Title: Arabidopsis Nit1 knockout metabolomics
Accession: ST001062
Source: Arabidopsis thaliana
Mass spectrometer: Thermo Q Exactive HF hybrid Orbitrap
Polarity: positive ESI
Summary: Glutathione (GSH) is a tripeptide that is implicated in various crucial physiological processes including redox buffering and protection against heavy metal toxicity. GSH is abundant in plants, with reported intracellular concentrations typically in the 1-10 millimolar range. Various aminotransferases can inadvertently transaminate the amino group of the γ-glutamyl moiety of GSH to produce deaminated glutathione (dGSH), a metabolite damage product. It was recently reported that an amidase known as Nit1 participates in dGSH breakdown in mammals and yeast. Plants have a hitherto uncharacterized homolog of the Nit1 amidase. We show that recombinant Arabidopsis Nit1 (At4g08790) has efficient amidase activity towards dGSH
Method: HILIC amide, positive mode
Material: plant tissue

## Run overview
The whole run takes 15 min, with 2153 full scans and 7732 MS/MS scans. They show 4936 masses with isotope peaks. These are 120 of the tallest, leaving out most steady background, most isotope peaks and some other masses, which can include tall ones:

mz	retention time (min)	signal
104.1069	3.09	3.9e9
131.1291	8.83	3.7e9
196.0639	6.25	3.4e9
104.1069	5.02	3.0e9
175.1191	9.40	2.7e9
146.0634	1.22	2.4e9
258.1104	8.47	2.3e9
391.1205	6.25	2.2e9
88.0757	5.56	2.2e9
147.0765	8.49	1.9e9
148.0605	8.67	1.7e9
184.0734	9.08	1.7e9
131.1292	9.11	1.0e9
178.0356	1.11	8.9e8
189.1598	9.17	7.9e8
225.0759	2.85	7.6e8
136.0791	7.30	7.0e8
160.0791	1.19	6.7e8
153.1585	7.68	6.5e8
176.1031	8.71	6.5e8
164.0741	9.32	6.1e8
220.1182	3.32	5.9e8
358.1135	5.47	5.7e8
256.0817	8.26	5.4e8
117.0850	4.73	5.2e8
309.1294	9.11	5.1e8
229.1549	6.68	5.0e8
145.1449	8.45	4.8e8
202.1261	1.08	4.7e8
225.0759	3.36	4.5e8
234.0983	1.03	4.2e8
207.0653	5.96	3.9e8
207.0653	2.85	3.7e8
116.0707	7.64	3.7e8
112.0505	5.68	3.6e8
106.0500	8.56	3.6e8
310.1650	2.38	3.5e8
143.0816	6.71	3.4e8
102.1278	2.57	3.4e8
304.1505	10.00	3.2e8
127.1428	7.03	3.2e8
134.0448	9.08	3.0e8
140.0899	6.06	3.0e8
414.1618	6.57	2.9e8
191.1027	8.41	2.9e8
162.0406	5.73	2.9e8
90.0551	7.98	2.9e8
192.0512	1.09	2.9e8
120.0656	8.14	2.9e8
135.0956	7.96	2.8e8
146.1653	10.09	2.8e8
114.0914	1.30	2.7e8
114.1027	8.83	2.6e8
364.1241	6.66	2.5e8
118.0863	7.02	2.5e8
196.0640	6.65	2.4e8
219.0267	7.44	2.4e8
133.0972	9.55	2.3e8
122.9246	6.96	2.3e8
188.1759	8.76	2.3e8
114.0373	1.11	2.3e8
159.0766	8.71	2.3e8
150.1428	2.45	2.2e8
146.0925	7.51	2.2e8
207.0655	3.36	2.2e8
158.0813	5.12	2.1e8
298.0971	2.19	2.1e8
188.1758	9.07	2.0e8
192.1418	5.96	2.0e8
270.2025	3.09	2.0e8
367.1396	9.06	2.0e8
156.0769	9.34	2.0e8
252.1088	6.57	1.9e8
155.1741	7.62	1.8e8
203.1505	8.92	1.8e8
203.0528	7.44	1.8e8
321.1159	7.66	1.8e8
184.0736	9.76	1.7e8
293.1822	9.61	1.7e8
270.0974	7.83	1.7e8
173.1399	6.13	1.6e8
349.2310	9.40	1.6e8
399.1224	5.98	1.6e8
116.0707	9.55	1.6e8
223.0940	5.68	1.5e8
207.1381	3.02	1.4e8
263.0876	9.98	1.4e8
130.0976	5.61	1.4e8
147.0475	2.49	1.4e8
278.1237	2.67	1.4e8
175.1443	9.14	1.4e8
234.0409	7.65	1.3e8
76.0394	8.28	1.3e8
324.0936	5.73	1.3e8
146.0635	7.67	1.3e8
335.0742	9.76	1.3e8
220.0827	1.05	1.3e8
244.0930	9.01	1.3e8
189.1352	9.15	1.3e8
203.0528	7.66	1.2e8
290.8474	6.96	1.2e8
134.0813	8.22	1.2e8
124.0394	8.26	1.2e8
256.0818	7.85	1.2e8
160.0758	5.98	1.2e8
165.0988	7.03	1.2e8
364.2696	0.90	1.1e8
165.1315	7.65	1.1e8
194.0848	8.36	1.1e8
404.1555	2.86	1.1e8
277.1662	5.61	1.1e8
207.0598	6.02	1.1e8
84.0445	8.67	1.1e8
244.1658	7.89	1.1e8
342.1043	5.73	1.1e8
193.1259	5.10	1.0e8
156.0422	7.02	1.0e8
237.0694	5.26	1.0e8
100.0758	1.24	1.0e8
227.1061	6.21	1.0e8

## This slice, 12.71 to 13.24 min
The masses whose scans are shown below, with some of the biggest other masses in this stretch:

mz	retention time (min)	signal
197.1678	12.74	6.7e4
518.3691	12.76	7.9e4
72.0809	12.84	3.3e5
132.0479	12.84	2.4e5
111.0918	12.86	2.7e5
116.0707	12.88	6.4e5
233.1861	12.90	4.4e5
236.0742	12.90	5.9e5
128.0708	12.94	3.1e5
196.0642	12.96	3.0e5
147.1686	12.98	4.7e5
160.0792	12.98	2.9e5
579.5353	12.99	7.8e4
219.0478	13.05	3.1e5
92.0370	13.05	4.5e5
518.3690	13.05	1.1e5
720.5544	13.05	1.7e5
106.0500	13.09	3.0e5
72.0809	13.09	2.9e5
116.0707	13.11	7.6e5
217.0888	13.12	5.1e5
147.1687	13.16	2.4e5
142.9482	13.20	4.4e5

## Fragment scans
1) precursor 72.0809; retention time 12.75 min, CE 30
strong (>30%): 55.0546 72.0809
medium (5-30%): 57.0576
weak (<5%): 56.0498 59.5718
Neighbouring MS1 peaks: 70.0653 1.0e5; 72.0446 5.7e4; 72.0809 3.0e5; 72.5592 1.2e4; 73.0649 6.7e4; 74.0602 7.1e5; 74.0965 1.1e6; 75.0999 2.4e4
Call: Mass differences fit NH3 to 55.0546. Peaks explained: 56.0498 C3H6N+, 55.0546 C4H7+. Ion formula probably C4H10N+. Possibly formed in the source.

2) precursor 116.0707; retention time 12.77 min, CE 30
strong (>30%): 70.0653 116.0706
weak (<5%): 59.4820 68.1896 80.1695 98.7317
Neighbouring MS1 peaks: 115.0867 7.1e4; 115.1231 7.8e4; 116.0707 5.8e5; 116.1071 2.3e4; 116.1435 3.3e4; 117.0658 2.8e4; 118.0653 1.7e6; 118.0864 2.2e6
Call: Mass differences fit CH2O2 to 70.0653. Ion C5H10NO2+, likely [M+H]+ of C5H9NO2; structure open. Likely class: Carboxylic acids and derivatives. A better scan would help confirm this.
Structure candidates for C5H9NO2 [M+H]+, most likely first: Proline, O=C(O)C1CCCN1: 0.32; not listed: 0.68

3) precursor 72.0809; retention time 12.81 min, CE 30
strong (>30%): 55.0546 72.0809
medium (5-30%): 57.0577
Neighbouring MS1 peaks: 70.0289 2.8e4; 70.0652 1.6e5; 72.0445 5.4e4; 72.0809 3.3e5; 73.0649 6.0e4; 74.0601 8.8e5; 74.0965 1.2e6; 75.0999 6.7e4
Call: Mass differences fit NH3 to 55.0546. Composition C4H10N+; not identified further. Possibly formed in the source.

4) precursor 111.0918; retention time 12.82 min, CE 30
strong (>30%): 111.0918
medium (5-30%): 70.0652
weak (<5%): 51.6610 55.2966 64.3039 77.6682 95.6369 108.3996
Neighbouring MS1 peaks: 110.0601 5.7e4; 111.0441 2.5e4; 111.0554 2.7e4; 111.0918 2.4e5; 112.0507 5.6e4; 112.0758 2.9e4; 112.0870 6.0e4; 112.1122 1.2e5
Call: Composition C6H11N2+; not identified further. A better scan would help confirm this.

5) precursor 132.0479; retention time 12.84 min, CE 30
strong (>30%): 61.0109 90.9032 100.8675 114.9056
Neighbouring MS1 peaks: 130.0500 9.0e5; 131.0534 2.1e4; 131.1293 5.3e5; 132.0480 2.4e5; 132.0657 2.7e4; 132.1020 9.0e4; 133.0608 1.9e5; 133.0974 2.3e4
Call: Ion formula probably C5H10NOS+. Much of the strong signal is not assigned to this ion.

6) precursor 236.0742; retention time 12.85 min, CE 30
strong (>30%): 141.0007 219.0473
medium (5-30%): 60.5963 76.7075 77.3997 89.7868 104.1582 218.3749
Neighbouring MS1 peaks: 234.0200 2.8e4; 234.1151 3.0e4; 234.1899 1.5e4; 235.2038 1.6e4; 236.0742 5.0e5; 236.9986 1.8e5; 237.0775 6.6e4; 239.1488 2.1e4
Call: Mass differences fit NH3 to 219.0473. Fragment formulas: 219.0473 C12H11O2S+, 141.0007 C6H5O2S+. Best structure, with high confidence: Diphenylsulfone, O=S(=O)(c1ccccc1)c1ccccc1 (C12H10O2S, [M+NH4]+). Likely class: Benzene and substituted derivatives.
Structure candidates for C12H10O2S [M+NH4]+, most likely first: Diphenylsulfone, O=S(=O)(c1ccccc1)c1ccccc1: 0.95; not listed: 0.05

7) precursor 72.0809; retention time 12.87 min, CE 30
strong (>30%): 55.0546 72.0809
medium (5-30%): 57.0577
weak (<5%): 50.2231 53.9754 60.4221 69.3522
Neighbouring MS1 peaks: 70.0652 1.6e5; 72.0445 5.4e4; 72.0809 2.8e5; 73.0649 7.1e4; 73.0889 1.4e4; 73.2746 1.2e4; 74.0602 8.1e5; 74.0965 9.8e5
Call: Mass differences fit NH3 to 55.0546. Composition C4H10N+; not identified further. Possibly formed in the source.

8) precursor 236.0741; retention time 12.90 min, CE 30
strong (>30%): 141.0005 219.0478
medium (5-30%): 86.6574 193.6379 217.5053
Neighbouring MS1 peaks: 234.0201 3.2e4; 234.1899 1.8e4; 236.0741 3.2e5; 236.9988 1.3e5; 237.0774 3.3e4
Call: Mass differences fit NH3 to 219.0478. Best structure, with high confidence: Diphenylsulfone, O=S(=O)(c1ccccc1)c1ccccc1 (C12H10O2S, [M+NH4]+). Likely class: Benzene and substituted derivatives.
Structure candidates for C12H10O2S [M+NH4]+, most likely first: Diphenylsulfone, O=S(=O)(c1ccccc1)c1ccccc1: 0.95; not listed: 0.05

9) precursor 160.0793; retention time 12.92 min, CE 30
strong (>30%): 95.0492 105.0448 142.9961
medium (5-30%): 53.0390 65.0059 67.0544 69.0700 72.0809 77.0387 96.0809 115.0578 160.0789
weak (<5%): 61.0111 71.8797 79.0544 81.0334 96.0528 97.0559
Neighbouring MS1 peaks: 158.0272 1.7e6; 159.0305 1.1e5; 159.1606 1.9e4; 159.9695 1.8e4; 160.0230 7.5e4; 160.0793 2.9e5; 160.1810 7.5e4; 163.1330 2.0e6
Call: Tentatively 6-methylsulfinylhexanenitrile, C[S+]([O-])CCCCCC#N (C7H13NOS, [M+H]+).
Structure candidates for C7H13NOS [M+H]+, most likely first: 6-methylsulfinylhexanenitrile, C[S+]([O-])CCCCCC#N: 0.51; 6-(methylthio)hexanenitrile oxide, CSCCCCCC#[N+][O-]: 0.07; not listed: 0.42

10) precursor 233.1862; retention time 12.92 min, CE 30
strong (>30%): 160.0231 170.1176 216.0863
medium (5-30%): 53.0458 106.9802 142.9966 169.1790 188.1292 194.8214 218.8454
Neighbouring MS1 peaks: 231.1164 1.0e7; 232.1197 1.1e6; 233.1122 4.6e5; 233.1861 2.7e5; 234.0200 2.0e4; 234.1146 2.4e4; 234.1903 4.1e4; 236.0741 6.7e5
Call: Assigned product ions: 188.1292 C9H18NO3+, 170.1176 C9H16NO2+. Ion formula probably C11H25N2O3+. Much of the strong signal is not assigned to this ion. The spectrum may be mixed.

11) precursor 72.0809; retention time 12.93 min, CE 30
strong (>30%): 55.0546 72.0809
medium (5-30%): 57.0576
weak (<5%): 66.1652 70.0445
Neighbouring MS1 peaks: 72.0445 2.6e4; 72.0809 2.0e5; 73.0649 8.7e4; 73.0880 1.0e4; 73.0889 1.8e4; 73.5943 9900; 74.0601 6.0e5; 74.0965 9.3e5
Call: Mass differences fit NH3 to 55.0546. Composition C4H10N+; not identified further. Possibly formed in the source.

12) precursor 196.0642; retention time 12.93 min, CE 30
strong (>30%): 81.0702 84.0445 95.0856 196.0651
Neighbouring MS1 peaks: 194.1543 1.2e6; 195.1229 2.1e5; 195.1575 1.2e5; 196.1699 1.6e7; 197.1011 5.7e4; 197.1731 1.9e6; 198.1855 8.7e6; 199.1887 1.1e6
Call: [M+H]+ of C6H13NO4S, probably MES, O=S(=O)(O)CCN1CCOCC1. A better scan would help confirm this. The spectrum may be mixed.
Structure candidates for C6H13NO4S [M+H]+, most likely first: MES, O=S(=O)(O)CCN1CCOCC1: 0.88; not listed: 0.12

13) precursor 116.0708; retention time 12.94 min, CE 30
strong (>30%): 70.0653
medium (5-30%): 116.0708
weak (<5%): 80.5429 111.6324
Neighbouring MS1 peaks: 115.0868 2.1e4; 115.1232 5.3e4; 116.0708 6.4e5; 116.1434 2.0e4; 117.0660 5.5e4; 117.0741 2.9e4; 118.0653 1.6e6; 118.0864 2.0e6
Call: Mass differences fit CH2O2 to 70.0653. Ion C5H10NO2+, likely [M+H]+ of C5H9NO2; structure open. A better scan would help confirm this.
Structure candidates for C5H9NO2 [M+H]+, most likely first: Proline, O=C(O)C1CCCN1: 0.32; not listed: 0.68

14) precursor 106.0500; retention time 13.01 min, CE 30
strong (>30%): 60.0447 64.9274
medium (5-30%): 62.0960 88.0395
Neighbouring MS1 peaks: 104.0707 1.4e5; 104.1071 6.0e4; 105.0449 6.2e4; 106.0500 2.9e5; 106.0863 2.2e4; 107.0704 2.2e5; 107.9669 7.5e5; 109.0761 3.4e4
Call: Mass differences fit H2O to 88.0395, CH2O2 to 60.0447. Tentatively SERINE, NC(CO)C(=O)O (C3H7NO3, [M+H]+). Likely class: Carboxylic acids and derivatives.
Structure candidates for C3H7NO3 [M+H]+, most likely first: SERINE, NC(CO)C(=O)O: 0.62; not listed: 0.38

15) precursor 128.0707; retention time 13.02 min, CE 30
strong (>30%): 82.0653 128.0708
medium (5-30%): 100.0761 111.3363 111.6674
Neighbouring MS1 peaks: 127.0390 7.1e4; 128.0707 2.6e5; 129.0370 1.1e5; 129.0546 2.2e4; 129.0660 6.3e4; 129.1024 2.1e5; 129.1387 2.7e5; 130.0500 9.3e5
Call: Mass differences fit CO to 100.0761, CH2O2 to 82.0653. Ion C6H10NO2+, likely [M+H]+ of C6H9NO2; structure open. A better scan would help confirm this.

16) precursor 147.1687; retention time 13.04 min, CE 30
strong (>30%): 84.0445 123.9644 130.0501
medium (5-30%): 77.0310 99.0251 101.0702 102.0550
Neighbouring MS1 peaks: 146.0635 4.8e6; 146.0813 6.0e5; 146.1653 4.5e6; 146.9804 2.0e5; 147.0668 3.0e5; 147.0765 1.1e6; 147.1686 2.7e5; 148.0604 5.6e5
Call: Composition C7H20N3+; not identified further. What was isolated is the M+1 isotope of that ion. The spectrum may be mixed.

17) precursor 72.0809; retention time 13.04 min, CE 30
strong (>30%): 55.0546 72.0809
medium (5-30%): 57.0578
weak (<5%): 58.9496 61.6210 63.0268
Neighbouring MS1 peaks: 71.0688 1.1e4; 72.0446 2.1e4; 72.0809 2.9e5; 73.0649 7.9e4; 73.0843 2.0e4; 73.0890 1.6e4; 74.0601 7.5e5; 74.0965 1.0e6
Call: Mass differences fit NH3 to 55.0546. Composition C4H10N+; not identified further. Possibly formed in the source.

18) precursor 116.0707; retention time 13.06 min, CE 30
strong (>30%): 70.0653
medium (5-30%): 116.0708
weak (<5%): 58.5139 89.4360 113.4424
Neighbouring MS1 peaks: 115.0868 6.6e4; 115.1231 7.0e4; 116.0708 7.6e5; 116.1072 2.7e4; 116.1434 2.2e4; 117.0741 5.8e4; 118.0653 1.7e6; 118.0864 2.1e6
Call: Mass differences fit CH2O2 to 70.0653. Ion C5H10NO2+, likely [M+H]+ of C5H9NO2; structure open. Likely class: Carboxylic acids and derivatives. A better scan would help confirm this.
Structure candidates for C5H9NO2 [M+H]+, most likely first: Proline, O=C(O)C1CCCN1: 0.32; not listed: 0.68

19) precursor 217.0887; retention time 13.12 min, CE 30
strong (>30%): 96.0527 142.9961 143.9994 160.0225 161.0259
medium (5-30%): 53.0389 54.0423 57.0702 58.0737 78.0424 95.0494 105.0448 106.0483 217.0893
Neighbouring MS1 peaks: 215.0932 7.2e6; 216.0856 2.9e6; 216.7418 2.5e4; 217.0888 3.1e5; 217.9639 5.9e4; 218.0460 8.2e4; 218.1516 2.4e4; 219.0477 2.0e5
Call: Reads as magnesium adduct ion (MgC4H16N3O4Na+).

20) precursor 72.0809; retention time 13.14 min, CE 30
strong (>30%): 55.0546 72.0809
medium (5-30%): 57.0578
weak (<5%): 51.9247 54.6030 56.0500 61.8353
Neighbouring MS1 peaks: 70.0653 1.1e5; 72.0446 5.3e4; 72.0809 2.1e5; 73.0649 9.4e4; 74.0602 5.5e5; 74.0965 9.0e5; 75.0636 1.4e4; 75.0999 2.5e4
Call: Mass differences fit NH3 to 55.0546. Assigned ions: 56.0500 C3H6N+, 55.0546 C4H7+. Ion formula probably C4H10N+. Possibly formed in the source.

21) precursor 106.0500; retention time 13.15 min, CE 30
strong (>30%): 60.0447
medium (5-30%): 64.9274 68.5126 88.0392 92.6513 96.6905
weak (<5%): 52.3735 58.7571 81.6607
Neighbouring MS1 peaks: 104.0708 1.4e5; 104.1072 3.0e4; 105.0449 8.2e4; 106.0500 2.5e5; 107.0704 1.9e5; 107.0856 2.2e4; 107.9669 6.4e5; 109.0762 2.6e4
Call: Mass differences fit CH2O2 to 60.0447. Fragments: 88.0392 C3H6NO2+, 60.0447 C2H6NO+. Tentatively SERINE, NC(CO)C(=O)O (C3H7NO3, [M+H]+).
Structure candidates for C3H7NO3 [M+H]+, most likely first: SERINE, NC(CO)C(=O)O: 0.62; not listed: 0.38

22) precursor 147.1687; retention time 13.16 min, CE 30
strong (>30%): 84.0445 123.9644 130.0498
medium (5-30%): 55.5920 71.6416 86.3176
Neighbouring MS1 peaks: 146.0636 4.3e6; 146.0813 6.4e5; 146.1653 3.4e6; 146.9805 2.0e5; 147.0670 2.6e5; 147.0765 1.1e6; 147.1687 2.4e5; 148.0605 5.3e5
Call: Composition C7H20N3+; not identified further. What was isolated is the M+1 isotope of that ion. The spectrum may be mixed.

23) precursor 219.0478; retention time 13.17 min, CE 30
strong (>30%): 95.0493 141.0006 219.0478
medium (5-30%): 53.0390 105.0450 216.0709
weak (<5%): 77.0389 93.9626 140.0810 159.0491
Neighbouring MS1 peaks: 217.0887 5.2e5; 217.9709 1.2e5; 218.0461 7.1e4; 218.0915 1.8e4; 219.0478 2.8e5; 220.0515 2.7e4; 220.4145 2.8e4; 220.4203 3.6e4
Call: Mass differences fit C6H6 to 141.0006. Fragment formulas: 141.0006 C6H5O2S+, 95.0493 C6H7O+, 77.0389 C6H5+, 53.0390 C4H5+. [M+H]+ of C12H10O2S, probably Diphenylsulfone, O=S(=O)(c1ccccc1)c1ccccc1. Likely class: Benzene and substituted derivatives.
Structure candidates for C12H10O2S [M+H]+, most likely first: Diphenylsulfone, O=S(=O)(c1ccccc1)c1ccccc1: 0.90; not listed: 0.10

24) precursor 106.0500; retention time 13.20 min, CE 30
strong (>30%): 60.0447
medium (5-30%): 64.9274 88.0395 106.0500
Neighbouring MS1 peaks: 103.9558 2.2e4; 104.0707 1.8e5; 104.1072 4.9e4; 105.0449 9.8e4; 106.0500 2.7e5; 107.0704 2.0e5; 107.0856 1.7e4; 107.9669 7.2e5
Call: Mass differences fit CH2O2 to 60.0447. Tentatively SERINE, NC(CO)C(=O)O (C3H7NO3, [M+H]+).
Structure candidates for C3H7NO3 [M+H]+, most likely first: SERINE, NC(CO)C(=O)O: 0.62; not listed: 0.38

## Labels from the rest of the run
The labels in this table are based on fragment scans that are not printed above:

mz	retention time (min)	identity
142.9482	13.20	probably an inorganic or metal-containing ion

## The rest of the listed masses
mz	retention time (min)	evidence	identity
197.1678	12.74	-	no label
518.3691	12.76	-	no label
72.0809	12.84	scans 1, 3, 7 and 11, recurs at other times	tentatively C4H10N+ (perhaps background, or a peak's tail)
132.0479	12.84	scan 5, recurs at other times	tentatively C5H10NOS+ (the spectrum may be mixed) (perhaps background, or a peak's tail)
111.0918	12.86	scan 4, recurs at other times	probably C6H11N2+ (perhaps background, or a peak's tail)
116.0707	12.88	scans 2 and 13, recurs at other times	probably C5H9NO2 [M+H]+ (perhaps background, or a peak's tail)
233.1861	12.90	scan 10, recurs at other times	tentatively C11H25N2O3+ (the spectrum may be mixed) (perhaps background, or a peak's tail)
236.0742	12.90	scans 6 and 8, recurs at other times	Diphenylsulfone, C12H10O2S [M+NH4]+, usually a lab contaminant (perhaps background, or a peak's tail)
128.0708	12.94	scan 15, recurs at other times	probably C6H9NO2 [M+H]+ (perhaps background, or a peak's tail)
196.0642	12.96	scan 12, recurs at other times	likely MES, C6H13NO4S [M+H]+ (the spectrum may be mixed), usually a lab contaminant (perhaps background, or a peak's tail)
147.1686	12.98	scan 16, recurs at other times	perhaps an isotope peak of C7H20N3+ (perhaps background, or a peak's tail)
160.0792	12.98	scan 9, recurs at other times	tentatively 6-methylsulfinylhexanenitrile, C7H13NOS [M+H]+ (perhaps background, or a peak's tail)
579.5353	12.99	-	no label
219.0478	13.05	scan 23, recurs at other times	likely Diphenylsulfone, C12H10O2S [M+H]+, usually a lab contaminant (perhaps background, or a peak's tail)
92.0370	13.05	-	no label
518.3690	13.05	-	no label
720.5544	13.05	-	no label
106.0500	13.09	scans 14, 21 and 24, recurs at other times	tentatively SERINE, C3H7NO3 [M+H]+ (perhaps background, or a peak's tail)
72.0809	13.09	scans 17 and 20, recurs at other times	C4H10N+ (perhaps background, or a peak's tail)
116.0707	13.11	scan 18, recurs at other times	probably C5H9NO2 [M+H]+ (perhaps background, or a peak's tail)
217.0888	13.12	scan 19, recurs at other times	probably a magnesium adduct ion (perhaps background, or a peak's tail)
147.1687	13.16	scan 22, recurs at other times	perhaps an isotope peak of C7H20N3+ (perhaps background, or a peak's tail)